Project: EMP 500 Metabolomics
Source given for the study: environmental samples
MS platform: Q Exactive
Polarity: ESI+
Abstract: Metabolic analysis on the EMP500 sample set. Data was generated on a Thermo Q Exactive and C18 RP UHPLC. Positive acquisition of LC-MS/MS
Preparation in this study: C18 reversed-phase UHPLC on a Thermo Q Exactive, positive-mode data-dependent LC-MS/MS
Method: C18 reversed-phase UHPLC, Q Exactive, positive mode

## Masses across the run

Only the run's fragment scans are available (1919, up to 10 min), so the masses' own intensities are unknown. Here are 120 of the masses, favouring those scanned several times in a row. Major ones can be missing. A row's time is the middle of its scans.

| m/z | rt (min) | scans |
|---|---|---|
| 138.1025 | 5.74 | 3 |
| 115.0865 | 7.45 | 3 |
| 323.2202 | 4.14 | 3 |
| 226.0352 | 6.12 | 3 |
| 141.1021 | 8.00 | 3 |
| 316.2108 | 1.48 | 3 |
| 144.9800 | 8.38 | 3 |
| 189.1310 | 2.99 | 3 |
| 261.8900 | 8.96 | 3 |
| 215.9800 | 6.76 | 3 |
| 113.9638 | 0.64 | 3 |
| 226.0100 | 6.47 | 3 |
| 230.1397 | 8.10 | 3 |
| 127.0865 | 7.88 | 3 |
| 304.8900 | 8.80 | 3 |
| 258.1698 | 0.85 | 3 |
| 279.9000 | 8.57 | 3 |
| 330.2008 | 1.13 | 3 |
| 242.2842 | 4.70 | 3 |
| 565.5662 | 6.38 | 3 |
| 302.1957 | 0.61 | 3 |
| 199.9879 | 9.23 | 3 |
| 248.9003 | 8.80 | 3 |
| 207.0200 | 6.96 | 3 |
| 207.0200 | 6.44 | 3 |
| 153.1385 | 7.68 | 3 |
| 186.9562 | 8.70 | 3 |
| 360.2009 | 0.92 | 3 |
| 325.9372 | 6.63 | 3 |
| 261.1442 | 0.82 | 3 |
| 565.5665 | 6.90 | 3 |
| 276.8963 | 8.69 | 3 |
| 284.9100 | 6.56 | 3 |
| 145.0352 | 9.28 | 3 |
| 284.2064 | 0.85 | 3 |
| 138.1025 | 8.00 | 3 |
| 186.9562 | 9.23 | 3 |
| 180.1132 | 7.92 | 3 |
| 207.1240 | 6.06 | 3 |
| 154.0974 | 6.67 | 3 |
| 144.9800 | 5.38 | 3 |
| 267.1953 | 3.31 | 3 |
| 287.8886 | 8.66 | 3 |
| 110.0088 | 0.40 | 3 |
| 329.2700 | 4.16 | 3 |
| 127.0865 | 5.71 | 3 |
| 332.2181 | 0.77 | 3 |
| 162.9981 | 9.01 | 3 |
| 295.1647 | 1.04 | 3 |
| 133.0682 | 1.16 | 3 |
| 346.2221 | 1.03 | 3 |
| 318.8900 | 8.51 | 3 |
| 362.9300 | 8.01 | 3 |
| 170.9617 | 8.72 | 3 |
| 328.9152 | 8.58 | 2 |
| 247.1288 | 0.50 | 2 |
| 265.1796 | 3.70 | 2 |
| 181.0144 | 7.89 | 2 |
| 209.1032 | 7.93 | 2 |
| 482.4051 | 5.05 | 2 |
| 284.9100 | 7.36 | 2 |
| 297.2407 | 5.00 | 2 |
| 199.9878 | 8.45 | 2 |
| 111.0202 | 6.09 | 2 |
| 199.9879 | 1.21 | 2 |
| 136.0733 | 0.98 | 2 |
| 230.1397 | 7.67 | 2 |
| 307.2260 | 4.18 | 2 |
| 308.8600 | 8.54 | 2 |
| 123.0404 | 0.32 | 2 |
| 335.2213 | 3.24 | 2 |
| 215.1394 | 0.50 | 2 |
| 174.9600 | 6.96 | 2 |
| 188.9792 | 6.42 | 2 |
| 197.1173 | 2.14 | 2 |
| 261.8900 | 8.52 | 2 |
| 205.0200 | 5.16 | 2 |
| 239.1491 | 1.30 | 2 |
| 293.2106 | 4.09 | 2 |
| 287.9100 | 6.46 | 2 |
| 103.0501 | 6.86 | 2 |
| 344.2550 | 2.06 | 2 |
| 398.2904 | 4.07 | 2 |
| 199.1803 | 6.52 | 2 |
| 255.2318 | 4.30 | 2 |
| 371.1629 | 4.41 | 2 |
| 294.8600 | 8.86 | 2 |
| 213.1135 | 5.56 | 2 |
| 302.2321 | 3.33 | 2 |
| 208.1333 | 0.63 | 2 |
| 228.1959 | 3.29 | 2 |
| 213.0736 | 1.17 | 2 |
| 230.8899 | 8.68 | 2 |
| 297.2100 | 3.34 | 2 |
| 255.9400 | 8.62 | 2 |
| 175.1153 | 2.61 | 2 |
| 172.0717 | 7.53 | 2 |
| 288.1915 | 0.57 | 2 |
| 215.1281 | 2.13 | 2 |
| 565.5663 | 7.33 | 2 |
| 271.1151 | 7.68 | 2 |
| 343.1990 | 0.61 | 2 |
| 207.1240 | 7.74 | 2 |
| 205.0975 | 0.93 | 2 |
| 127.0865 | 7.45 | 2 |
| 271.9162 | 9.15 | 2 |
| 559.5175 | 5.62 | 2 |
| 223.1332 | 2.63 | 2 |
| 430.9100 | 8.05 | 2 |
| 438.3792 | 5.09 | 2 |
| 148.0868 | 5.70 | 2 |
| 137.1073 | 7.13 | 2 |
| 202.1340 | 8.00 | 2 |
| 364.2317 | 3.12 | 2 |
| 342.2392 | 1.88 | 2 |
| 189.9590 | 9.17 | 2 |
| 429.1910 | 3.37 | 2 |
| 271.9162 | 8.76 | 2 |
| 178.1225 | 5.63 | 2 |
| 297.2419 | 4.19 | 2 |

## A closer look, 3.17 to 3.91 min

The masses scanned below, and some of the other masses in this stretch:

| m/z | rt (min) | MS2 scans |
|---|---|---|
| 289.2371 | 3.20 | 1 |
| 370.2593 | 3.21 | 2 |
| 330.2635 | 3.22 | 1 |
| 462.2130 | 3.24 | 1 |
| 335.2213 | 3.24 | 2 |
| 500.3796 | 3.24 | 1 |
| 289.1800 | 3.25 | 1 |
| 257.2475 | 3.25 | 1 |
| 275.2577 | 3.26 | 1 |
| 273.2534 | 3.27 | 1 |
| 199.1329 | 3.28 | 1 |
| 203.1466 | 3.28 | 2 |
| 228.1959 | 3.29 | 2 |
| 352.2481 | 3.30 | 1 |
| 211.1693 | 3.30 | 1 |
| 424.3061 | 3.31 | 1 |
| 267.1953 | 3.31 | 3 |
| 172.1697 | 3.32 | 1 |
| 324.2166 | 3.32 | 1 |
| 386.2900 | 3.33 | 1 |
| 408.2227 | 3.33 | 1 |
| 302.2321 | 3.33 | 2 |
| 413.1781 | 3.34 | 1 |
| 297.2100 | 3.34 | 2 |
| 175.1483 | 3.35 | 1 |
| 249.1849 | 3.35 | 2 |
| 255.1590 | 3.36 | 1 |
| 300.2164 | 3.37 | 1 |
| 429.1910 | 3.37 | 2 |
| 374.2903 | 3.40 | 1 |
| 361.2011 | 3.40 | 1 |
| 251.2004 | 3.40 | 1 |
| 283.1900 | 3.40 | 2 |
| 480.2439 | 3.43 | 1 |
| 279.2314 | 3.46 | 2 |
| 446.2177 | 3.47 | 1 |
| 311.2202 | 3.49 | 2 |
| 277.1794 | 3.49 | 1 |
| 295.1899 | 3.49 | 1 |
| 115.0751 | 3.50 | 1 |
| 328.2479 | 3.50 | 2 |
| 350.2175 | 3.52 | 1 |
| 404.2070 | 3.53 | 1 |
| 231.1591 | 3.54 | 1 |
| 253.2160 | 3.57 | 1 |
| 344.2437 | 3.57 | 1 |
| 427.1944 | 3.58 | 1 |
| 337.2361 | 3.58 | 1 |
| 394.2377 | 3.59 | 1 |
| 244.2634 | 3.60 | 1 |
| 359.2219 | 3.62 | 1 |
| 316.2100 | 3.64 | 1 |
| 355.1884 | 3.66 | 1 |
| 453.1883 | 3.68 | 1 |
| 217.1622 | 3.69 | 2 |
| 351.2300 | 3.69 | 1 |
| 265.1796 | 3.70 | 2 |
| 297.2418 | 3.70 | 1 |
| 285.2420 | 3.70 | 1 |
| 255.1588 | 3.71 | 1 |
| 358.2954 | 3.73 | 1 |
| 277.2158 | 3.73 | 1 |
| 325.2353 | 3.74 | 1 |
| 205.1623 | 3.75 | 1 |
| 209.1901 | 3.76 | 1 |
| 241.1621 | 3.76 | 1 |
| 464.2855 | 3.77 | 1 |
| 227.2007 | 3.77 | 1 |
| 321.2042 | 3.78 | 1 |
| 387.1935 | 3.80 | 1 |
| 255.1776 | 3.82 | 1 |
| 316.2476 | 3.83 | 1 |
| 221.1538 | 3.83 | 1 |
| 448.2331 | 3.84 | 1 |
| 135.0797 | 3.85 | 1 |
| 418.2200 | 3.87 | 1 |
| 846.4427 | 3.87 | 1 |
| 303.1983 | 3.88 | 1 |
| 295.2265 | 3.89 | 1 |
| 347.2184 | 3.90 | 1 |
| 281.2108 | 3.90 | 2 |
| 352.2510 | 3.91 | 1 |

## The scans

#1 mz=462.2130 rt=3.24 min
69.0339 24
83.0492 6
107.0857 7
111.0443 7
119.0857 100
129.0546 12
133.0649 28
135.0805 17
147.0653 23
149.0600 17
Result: Likely formula C24H28O8 ([M+NH4]+, ion C24H32NO8+).
Peaks:
m/z 149.0600 C9H9O2+
m/z 147.0653 C6H11O4+
m/z 135.0805 C9H11O+
m/z 133.0649 C9H9O+
m/z 129.0546 C6H9O3+
m/z 119.0857 C9H11+
m/z 111.0443 C6H7O2+
m/z 107.0857 C8H11+
m/z 83.0492 C5H7O+
m/z 69.0339 C4H5O+

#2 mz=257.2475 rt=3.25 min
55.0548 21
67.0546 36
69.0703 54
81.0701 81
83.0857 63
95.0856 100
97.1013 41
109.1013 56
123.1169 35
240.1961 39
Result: The ion is C16H33O2+.
Candidates for C16H32O2 [M+H]+, with the chance of each:
16-hydroxyhexadecan-2-one, CC(=O)CCCCCCCCCCCCCCO, p=0.09
OCCCCCCC=CCCCCCCCCO (in silico), p=0.08
something else, p=0.83
Peaks:
m/z 123.1169 C9H15+
m/z 109.1013 C8H13+
m/z 97.1013 C7H13+
m/z 95.0856 C7H11+
m/z 83.0857 C6H11+
m/z 81.0701 C6H9+
m/z 69.0703 C5H9+
m/z 67.0546 C5H7+
m/z 55.0548 C4H7+

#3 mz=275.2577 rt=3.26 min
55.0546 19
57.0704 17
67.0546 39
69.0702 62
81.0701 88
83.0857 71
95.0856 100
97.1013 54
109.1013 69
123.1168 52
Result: Likely formula C16H34O3 ([M+H]+, ion C16H35O3+).
Peaks:
m/z 123.1168 C9H15+
m/z 109.1013 C8H13+
m/z 97.1013 C7H13+
m/z 95.0856 C7H11+
m/z 83.0857 C6H11+
m/z 81.0701 C6H9+
m/z 69.0702 C5H9+
m/z 67.0546 C5H7+
m/z 57.0704 C4H9+
m/z 55.0546 C4H7+

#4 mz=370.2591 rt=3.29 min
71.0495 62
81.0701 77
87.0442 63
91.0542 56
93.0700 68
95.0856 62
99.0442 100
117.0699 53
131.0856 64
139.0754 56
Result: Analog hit: 7-hydroxy-1,4a-dimethyl-9-oxo-7-propan-2-yl-2,3,4,4b,5,6,10,10a-octahydrophenanthrene-1-carboxylic acid | CC(C)C1(O)C=C2C(=O)CC3C(C)(C(=O)O)CCCC3(C)C2CC1 | [M+NH4]+ | delta +18.0106 | +H2O. That gives C20H36NO5+. The scaffold is a hypothesis.
Peaks:
m/z 139.0754 C8H11O2+
m/z 131.0856 C10H11+
m/z 117.0699 C9H9+
m/z 95.0856 C7H11+
m/z 93.0700 C7H9+
m/z 91.0542 C7H7+
m/z 87.0442 C4H7O2+
m/z 81.0701 C6H9+
m/z 71.0495 C4H7O+

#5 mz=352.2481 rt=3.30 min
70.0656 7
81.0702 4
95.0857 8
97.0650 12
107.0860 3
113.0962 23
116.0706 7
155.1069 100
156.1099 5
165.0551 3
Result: The ion is C20H34NO4+.
Peaks:
m/z 155.1069 C9H15O2+
m/z 116.0706 C5H10NO2+
m/z 113.0962 C7H13O+
m/z 97.0650 C6H9O+
m/z 95.0857 C7H11+
m/z 70.0656 C4H8N+

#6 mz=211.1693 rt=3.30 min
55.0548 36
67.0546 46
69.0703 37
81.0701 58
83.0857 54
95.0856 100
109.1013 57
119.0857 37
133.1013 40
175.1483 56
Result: The ion is C13H23O2+.
Peaks:
m/z 175.1483 C13H19+ (loss of 2 H2O)
m/z 133.1013 C10H13+
m/z 109.1013 C8H13+
m/z 95.0856 C7H11+
m/z 83.0857 C6H11+
m/z 81.0701 C6H9+
m/z 69.0703 C5H9+
m/z 67.0546 C5H7+
m/z 55.0548 C4H7+

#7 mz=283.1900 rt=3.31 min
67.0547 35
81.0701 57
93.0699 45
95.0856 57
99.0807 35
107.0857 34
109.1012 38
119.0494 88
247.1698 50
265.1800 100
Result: Likely formula C16H26O4 ([M+H]+, ion C16H27O4+).
Peaks:
m/z 265.1800 C16H25O3+ (loss of H2O)
m/z 247.1698 C16H23O2+ (loss of 2 H2O)
m/z 119.0494 C8H7O+
m/z 109.1012 C8H13+
m/z 107.0857 C8H11+
m/z 99.0807 C6H11O+
m/z 95.0856 C7H11+
m/z 93.0699 C7H9+
m/z 81.0701 C6H9+
m/z 67.0547 C5H7+

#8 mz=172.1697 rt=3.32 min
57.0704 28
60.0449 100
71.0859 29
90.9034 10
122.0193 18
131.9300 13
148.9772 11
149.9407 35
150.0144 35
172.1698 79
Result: Likely formula C10H21NO ([M+H]+, ion C10H22NO+).
Candidates for C10H21NO [M+H]+, with the chance of each:
N-octan-3-ylacetamide, CCCCCC(CC)NC(C)=O, p=0.18
N-octylacetamide, CCCCCCCCNC(C)=O, p=0.04
something else, p=0.78
Peaks:
m/z 172.1698 precursor
m/z 71.0859 C5H11+
m/z 60.0449 C2H6NO+
m/z 57.0704 C4H9+

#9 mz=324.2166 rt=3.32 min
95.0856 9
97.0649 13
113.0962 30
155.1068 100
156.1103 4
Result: Likely formula C18H26O4 ([M+NH4]+, ion C18H30NO4+).
Peaks:
m/z 155.1068 C9H15O2+
m/z 113.0962 C7H13O+
m/z 97.0649 C6H9O+
m/z 95.0856 C7H11+

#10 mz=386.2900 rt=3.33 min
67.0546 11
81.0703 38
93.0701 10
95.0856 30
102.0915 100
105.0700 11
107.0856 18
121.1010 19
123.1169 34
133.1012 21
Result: The ion is C21H40NO5+.
Peaks:
m/z 133.1012 C10H13+
m/z 123.1169 C9H15+
m/z 121.1010 C9H13+
m/z 107.0856 C8H11+
m/z 105.0700 C8H9+
m/z 95.0856 C7H11+
m/z 93.0701 C7H9+
m/z 81.0703 C6H9+
m/z 67.0546 C5H7+

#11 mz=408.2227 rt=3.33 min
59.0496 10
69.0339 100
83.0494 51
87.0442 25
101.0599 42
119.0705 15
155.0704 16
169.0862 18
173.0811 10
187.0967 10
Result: Likely formula C18H30O9 ([M+NH4]+, ion C18H34NO9+). Likely class: Carboxylic acids and derivatives.
Peaks:
m/z 187.0967 C9H15O4+
m/z 173.0811 C8H13O4+
m/z 169.0862 C9H13O3+
m/z 155.0704 C8H11O3+
m/z 119.0705 C5H11O3+
m/z 101.0599 C5H9O2+
m/z 87.0442 C4H7O2+
m/z 83.0494 C5H7O+
m/z 69.0339 C4H5O+
m/z 59.0496 C3H7O+

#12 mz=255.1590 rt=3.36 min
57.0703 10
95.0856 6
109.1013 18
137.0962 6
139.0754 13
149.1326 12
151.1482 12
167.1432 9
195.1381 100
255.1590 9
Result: Likely formula C14H22O4 ([M+H]+, ion C14H23O4+).
Peaks:
m/z 255.1590 precursor
m/z 195.1381 C12H19O2+ (loss of C2H4O2)
m/z 167.1432 C11H19O+ (loss of C3H4O3)
m/z 151.1482 C11H19+
m/z 149.1326 C11H17+
m/z 139.0754 C8H11O2+
m/z 137.0962 C9H13O+
m/z 109.1013 C8H13+
m/z 95.0856 C7H11+
m/z 57.0703 C4H9+

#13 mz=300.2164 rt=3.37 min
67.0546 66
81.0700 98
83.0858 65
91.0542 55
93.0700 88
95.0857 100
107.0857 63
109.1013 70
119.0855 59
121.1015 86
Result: Appears at about the same time as scan 7, and together they fit one molecule, C16H26O4, as [M+H]+ there and [M+NH4]+ here. That would make the ion C16H30NO4+.
Peaks:
m/z 121.1015 C9H13+
m/z 119.0855 C9H11+
m/z 109.1013 C8H13+
m/z 107.0857 C8H11+
m/z 95.0857 C7H11+
m/z 93.0700 C7H9+
m/z 91.0542 C7H7+
m/z 83.0858 C6H11+
m/z 81.0700 C6H9+
m/z 67.0546 C5H7+

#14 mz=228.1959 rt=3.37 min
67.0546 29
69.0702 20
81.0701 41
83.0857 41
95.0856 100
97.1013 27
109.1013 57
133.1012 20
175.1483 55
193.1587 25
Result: The ion is C13H26NO2+.
Peaks:
m/z 193.1587 C13H21O+ (loss of H2O + NH3)
m/z 175.1483 C13H19+ (loss of 2 H2O + NH3)
m/z 133.1012 C10H13+
m/z 109.1013 C8H13+
m/z 97.1013 C7H13+
m/z 95.0856 C7H11+
m/z 83.0857 C6H11+
m/z 81.0701 C6H9+
m/z 69.0702 C5H9+
m/z 67.0546 C5H7+

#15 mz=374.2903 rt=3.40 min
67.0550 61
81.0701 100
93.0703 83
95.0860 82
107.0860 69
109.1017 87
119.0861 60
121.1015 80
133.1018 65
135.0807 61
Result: The ion is C20H40NO5+.
Peaks:
m/z 135.0807 C9H11O+
m/z 133.1018 C10H13+
m/z 121.1015 C9H13+
m/z 119.0861 C9H11+
m/z 109.1017 C8H13+
m/z 107.0860 C8H11+
m/z 95.0860 C7H11+
m/z 93.0703 C7H9+
m/z 81.0701 C6H9+
m/z 67.0550 C5H7+

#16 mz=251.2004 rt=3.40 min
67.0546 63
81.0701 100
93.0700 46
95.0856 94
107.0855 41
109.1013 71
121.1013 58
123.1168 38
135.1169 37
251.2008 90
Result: The ion is C16H27O2+.
Peaks:
m/z 251.2008 precursor
m/z 135.1169 C10H15+
m/z 123.1168 C9H15+
m/z 121.1013 C9H13+
m/z 109.1013 C8H13+
m/z 107.0855 C8H11+
m/z 95.0856 C7H11+
m/z 93.0700 C7H9+
m/z 81.0701 C6H9+
m/z 67.0546 C5H7+

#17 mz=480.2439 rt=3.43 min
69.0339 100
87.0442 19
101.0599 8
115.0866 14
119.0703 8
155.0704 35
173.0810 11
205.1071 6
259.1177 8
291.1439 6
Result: Likely formula C21H34O11 ([M+NH4]+, ion C21H38NO11+).
Candidates for C21H34O11 [M+NH4]+, with the chance of each:
COC(=O)CC(C)OC(=O)CC(C)OC(=O)CC(C)OC(=O)CC(C)OC(=O)CC(C)O (in silico), p=0.20
something else, p=0.80
Peaks:
m/z 291.1439 C13H23O7+
m/z 259.1177 C12H19O6+
m/z 205.1071 C9H17O5+
m/z 173.0810 C8H13O4+
m/z 155.0704 C8H11O3+
m/z 119.0703 C5H11O3+
m/z 101.0599 C5H9O2+
m/z 87.0442 C4H7O2+
m/z 69.0339 C4H5O+

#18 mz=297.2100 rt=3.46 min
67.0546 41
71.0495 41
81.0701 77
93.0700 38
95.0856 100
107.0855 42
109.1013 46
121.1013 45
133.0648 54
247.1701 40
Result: Fragments with one fitting formula: 121.1013 C9H13+, 109.1013 C8H13+, 107.0855 C8H11+, 95.0856 C7H11+, 93.0700 C7H9+, 81.0701 C6H9+, 67.0546 C5H7+. No formula scored well. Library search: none.

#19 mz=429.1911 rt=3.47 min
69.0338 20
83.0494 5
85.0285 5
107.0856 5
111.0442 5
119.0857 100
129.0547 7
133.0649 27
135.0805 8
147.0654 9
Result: The ion is C24H29O7+.
Peaks:
m/z 147.0654 C6H11O4+
m/z 135.0805 C9H11O+
m/z 133.0649 C9H9O+
m/z 129.0547 C6H9O3+
m/z 119.0857 C9H11+
m/z 111.0442 C6H7O2+
m/z 107.0856 C8H11+
m/z 85.0285 C4H5O2+
m/z 83.0494 C5H7O+
m/z 69.0338 C4H5O+

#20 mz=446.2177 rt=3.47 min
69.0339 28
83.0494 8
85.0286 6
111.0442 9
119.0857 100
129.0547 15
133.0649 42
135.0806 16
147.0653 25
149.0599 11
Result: Level 4: C23H29N5O3 | [M+Na]+.
Peaks:
m/z 149.0599 C9H9O2+
m/z 135.0806 C9H11O+
m/z 133.0649 C9H9O+
m/z 129.0547 C6H9O3+
m/z 119.0857 C9H11+
m/z 111.0442 C6H7O2+
m/z 85.0286 C4H5O2+
m/z 83.0494 C5H7O+
m/z 69.0339 C4H5O+

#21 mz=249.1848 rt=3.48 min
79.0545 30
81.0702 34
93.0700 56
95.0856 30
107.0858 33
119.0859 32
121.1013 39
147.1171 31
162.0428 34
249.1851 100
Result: The ion is C16H25O2+.
Peaks:
m/z 249.1851 precursor
m/z 147.1171 C11H15+
m/z 121.1013 C9H13+
m/z 119.0859 C9H11+
m/z 107.0858 C8H11+
m/z 95.0856 C7H11+
m/z 93.0700 C7H9+
m/z 81.0702 C6H9+
m/z 79.0545 C6H7+

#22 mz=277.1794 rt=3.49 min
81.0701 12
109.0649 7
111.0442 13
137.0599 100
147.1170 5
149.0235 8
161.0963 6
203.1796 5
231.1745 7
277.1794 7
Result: The ion is C17H25O3+.
Peaks:
m/z 277.1794 precursor
m/z 231.1745 C16H23O+ (loss of CH2O2)
m/z 203.1796 C15H23+ (loss of C2H2O3)
m/z 161.0963 C11H13O+
m/z 149.0235 C8H5O3+
m/z 147.1170 C11H15+
m/z 137.0599 C8H9O2+
m/z 111.0442 C6H7O2+
m/z 109.0649 C7H9O+
m/z 81.0701 C6H9+

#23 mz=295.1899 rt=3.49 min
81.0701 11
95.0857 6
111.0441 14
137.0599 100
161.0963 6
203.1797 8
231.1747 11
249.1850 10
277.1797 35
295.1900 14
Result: Likely formula C17H26O4 ([M+H]+, ion C17H27O4+).
Peaks:
m/z 295.1900 precursor
m/z 277.1797 C17H25O3+ (loss of H2O)
m/z 249.1850 C16H25O2+ (loss of CH2O2)
m/z 231.1747 C16H23O+ (loss of CH2O2 + H2O)
m/z 203.1797 C15H23+ (loss of C2H4O4)
m/z 161.0963 C11H13O+
m/z 137.0599 C8H9O2+
m/z 111.0441 C6H7O2+
m/z 95.0857 C7H11+
m/z 81.0701 C6H9+

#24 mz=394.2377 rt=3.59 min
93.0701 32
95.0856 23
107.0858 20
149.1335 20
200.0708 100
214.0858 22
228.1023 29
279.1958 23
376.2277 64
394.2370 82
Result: The ion is C25H32NO3+.
Peaks:
m/z 394.2370 precursor
m/z 376.2277 C25H30NO2+ (loss of H2O)
m/z 279.1958 C17H27O3+
m/z 228.1023 C14H14NO2+
m/z 214.0858 C13H12NO2+
m/z 200.0708 C12H10NO2+
m/z 149.1335 C11H17+
m/z 107.0858 C8H11+
m/z 95.0856 C7H11+
m/z 93.0701 C7H9+

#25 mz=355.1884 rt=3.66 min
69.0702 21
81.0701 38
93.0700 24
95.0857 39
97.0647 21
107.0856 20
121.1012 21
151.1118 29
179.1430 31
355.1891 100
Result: Likely formula C20H28O4 ([M+Na]+, ion C20H28NaO4+).
Peaks:
m/z 355.1891 precursor
m/z 179.1430 C12H19O+
m/z 151.1118 C10H15O+
m/z 121.1012 C9H13+
m/z 107.0856 C8H11+
m/z 97.0647 C6H9O+
m/z 95.0857 C7H11+
m/z 93.0700 C7H9+
m/z 81.0701 C6H9+
m/z 69.0702 C5H9+

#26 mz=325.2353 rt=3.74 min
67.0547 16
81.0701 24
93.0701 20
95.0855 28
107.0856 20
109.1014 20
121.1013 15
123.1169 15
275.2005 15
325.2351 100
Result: Likely formula C17H34O4 ([M+Na]+, ion C17H34NaO4+). Likely class: Fatty Acyls. Another ion of the same compound would help confirm this.
Peaks:
m/z 325.2351 precursor
m/z 123.1169 C9H15+
m/z 121.1013 C9H13+
m/z 109.1014 C8H13+
m/z 107.0856 C8H11+
m/z 95.0855 C7H11+
m/z 93.0701 C7H9+
m/z 81.0701 C6H9+
m/z 67.0547 C5H7+

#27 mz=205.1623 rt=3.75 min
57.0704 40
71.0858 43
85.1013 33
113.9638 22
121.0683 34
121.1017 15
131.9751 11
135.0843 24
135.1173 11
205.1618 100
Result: Likely formula C11H24OS ([M+H]+, ion C11H25OS+).
Peaks:
m/z 205.1618 precursor
m/z 135.0843 C6H15OS+ (loss of C5H10)
m/z 121.0683 C5H13OS+ (loss of C6H12)
m/z 85.1013 C6H13+
m/z 71.0858 C5H11+
m/z 57.0704 C4H9+

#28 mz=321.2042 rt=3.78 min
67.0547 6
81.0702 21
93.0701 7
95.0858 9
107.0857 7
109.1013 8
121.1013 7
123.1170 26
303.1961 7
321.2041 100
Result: Likely formula C17H30O4 ([M+Na]+, ion C17H30NaO4+). Another ion of the same compound would help confirm this.
Peaks:
m/z 321.2041 precursor
m/z 123.1170 C9H15+
m/z 121.1013 C9H13+
m/z 109.1013 C8H13+
m/z 107.0857 C8H11+
m/z 95.0858 C7H11+
m/z 93.0701 C7H9+
m/z 81.0702 C6H9+
m/z 67.0547 C5H7+

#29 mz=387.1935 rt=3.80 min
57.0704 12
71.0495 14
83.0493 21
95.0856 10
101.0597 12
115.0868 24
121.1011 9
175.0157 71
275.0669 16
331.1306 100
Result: Best ion formula, uncertain: C21H27N2O5+. A better scan would help confirm this.
Peaks:
m/z 331.1306 C17H19N2O5+ (loss of C4H8)
m/z 275.0669 C13H11N2O5+
m/z 121.1011 C9H13+
m/z 115.0868 C5H11N2O+
m/z 101.0597 C5H9O2+
m/z 95.0856 C7H11+
m/z 83.0493 C5H7O+
m/z 71.0495 C4H7O+
m/z 57.0704 C4H9+

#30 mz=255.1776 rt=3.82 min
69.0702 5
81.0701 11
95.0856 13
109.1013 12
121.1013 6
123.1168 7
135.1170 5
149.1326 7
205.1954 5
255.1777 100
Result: Best ion formula, uncertain: C15H27OS+. A better scan would help confirm this.
Peaks:
m/z 255.1777 precursor
m/z 205.1954 C15H25+ (loss of H2OS)
m/z 149.1326 C11H17+
m/z 135.1170 C10H15+
m/z 123.1168 C9H15+
m/z 121.1013 C9H13+
m/z 109.1013 C8H13+
m/z 95.0856 C7H11+
m/z 81.0701 C6H9+
m/z 69.0702 C5H9+

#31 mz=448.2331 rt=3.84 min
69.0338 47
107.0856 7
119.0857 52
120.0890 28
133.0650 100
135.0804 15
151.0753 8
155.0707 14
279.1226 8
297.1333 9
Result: Likely formula C24H30O7 ([M+NH4]+, ion C24H34NO7+). A better scan would help confirm this.
Peaks:
m/z 297.1333 C15H21O6+
m/z 279.1226 C15H19O5+
m/z 155.0707 C8H11O3+
m/z 151.0753 C9H11O2+
m/z 135.0804 C9H11O+
m/z 133.0650 C9H9O+
m/z 119.0857 C9H11+
m/z 107.0856 C8H11+
m/z 69.0338 C4H5O+

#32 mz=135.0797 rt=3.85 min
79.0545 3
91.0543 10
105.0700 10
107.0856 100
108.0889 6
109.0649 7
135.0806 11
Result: Likely formula C9H10O ([M+H]+, ion C9H11O+).
Candidates for C9H10O [M+H]+, with the chance of each:
3,4-Dimethylbenzaldehyde, Cc1ccc(C=O)cc1C, p=0.15
2,4-Dimethylbenzaldehyde, Cc1ccc(C=O)c(C)c1, p=0.07
3,5-Dimethylbenzaldehyde, Cc1cc(C)cc(C=O)c1, p=0.04
something else, p=0.74
Peaks:
m/z 135.0806 precursor
m/z 109.0649 C7H9O+ (loss of C2H2)
m/z 107.0856 C8H11+ (loss of CO)
m/z 105.0700 C8H9+ (loss of CH2O)
m/z 91.0543 C7H7+ (loss of C2H4O)

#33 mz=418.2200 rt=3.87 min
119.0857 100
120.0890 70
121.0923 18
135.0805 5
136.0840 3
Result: Best ion formula, uncertain: C21H33NNaO6+. Another ion of the same compound would help confirm this.
Peaks:
m/z 135.0805 C9H11O+
m/z 119.0857 C9H11+

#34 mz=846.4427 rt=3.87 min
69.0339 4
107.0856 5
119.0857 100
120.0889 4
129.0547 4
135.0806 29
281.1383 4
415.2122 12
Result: Best ion formula, uncertain: C48H64NO12+. Another ion of the same compound would help confirm this.
Peaks:
m/z 415.2122 C24H31O6+
m/z 281.1383 C15H21O5+
m/z 135.0806 C9H11O+
m/z 119.0857 C9H11+
m/z 107.0856 C8H11+
m/z 69.0339 C4H5O+

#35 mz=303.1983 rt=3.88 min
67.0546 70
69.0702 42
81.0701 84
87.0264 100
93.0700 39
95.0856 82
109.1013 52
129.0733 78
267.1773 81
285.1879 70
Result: Best ion formula, uncertain: C19H27O3+.
Peaks:
m/z 109.1013 C8H13+
m/z 95.0856 C7H11+
m/z 93.0700 C7H9+
m/z 81.0701 C6H9+
m/z 69.0702 C5H9+
m/z 67.0546 C5H7+

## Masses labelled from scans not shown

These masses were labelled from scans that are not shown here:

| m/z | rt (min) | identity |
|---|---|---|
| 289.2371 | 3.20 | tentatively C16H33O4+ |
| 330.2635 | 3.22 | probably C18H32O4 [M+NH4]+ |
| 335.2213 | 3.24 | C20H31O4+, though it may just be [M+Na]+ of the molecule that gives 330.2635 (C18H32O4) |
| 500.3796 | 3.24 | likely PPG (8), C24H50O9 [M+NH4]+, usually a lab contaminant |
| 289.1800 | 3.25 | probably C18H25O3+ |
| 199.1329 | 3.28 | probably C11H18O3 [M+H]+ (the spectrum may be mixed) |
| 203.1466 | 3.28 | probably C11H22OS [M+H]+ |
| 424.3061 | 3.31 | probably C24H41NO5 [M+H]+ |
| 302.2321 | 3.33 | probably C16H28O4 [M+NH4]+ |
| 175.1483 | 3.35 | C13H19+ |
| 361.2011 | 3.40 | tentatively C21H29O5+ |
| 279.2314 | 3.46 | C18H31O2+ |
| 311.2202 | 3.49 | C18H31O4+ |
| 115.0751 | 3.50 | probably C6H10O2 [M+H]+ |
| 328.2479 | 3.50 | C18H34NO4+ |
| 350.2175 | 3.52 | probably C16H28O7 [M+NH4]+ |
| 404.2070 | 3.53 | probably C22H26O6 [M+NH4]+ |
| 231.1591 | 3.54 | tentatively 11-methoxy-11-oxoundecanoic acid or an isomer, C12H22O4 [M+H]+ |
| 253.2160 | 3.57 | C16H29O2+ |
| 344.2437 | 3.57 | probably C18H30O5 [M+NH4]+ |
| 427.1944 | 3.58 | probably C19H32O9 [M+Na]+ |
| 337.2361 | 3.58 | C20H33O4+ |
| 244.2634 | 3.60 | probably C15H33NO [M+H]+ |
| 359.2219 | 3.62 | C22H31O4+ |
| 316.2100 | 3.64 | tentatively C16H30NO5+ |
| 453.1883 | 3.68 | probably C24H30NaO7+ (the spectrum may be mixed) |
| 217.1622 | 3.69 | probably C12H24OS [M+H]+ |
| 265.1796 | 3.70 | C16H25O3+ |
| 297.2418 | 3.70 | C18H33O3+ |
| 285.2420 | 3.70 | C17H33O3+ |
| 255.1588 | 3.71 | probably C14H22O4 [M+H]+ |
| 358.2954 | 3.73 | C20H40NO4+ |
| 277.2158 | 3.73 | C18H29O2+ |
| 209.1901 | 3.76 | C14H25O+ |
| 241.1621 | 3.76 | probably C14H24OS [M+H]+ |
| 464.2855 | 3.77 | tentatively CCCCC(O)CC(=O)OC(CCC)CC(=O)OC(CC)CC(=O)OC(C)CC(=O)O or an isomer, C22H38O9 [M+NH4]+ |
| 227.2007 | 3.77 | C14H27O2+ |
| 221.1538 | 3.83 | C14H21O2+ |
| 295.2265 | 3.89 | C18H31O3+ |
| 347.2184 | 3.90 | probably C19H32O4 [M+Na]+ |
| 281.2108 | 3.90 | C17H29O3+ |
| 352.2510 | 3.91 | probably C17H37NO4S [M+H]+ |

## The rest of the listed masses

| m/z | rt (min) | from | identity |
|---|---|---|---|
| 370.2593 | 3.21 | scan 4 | C20H36NO5+ |
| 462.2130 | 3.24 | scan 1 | probably C24H28O8 [M+NH4]+ |
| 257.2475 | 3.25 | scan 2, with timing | probably [M+H-H2O]+ of the molecule that gives 275.2577 (C16H34O3) |
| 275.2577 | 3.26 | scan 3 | probably C16H34O3 [M+H]+ |
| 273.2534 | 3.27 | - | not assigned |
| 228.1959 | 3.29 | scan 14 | C13H26NO2+ |
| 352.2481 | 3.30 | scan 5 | C20H34NO4+ |
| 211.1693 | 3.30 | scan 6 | C13H23O2+ |
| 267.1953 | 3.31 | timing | probably [M+H-H2O]+ of the molecule that gives 302.2321 (C16H28O4) |
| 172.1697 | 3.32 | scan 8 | probably C10H21NO [M+H]+ |
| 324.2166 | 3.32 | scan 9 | probably C18H26O4 [M+NH4]+ |
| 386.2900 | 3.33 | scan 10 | C21H40NO5+ |
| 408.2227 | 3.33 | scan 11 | probably C18H30O9 [M+NH4]+ |
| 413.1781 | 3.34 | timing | probably [M+Na]+ of the molecule that gives 408.2227 (C18H30O9) |
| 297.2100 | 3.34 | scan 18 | not assigned |
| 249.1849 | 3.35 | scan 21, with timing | probably [M+H-2H2O]+ of the molecule that gives 302.2321 (C16H28O4) |
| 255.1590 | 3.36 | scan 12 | probably C14H22O4 [M+H]+ |
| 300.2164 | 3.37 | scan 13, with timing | probably [M+NH4]+ of the molecule that gives 283.1900 (C16H26O4) |
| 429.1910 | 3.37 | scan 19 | C24H29O7+ |
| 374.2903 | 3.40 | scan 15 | C20H40NO5+ |
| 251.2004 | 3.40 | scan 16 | C16H27O2+ |
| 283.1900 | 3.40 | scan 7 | probably C16H26O4 [M+H]+ |
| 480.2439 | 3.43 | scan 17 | probably C21H34O11 [M+NH4]+ |
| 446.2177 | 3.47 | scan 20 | probably C23H29N5O3 [M+Na]+ |
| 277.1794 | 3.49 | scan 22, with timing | probably [M+H-H2O]+ of the molecule that gives 295.1899 (C17H26O4) |
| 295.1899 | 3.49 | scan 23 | probably C17H26O4 [M+H]+ |
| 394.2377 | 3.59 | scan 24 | C25H32NO3+ |
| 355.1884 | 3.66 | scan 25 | probably C20H28O4 [M+Na]+ |
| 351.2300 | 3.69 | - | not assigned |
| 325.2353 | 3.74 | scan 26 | probably C17H34O4 [M+Na]+ |
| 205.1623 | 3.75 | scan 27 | probably C11H24OS [M+H]+ |
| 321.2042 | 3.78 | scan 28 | probably C17H30O4 [M+Na]+ |
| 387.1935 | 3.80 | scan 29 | tentatively C21H27N2O5+ |
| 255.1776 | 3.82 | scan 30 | tentatively C15H27OS+ |
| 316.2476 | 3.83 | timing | probably [M+NH4]+ of the molecule that gives 321.2042 (C17H30O4) |
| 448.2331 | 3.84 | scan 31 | probably C24H30O7 [M+NH4]+ |
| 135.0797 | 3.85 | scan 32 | probably C9H10O [M+H]+ |
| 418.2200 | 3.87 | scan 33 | tentatively C21H33NNaO6+ |
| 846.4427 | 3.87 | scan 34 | tentatively C48H64NO12+ |
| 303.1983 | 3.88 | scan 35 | tentatively C19H27O3+ |

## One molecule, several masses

- At 3.26 min, 2 masses probably come from one molecule, C16H34O3: 275.2577 [M+H]+ and 257.2475 [M+H-H2O]+.
- At 3.33 min, 2 masses probably come from one molecule, C18H30O9: 408.2227 [M+NH4]+ and 413.1781 [M+Na]+.
- At 3.33 min, 3 masses probably come from one molecule, C16H28O4: 302.2321 [M+NH4]+, 267.1953 [M+H-H2O]+ and 249.1849 [M+H-2H2O]+.
- At 3.40 min, 2 masses probably come from one molecule, C16H26O4: 283.1900 [M+H]+ and 300.2164 [M+NH4]+.
- At 3.49 min, 2 masses probably come from one molecule, C17H26O4: 295.1899 [M+H]+ and 277.1794 [M+H-H2O]+.
- At 3.78 min, 2 masses probably come from one molecule, C17H30O4: 321.2042 [M+Na]+ and 316.2476 [M+NH4]+.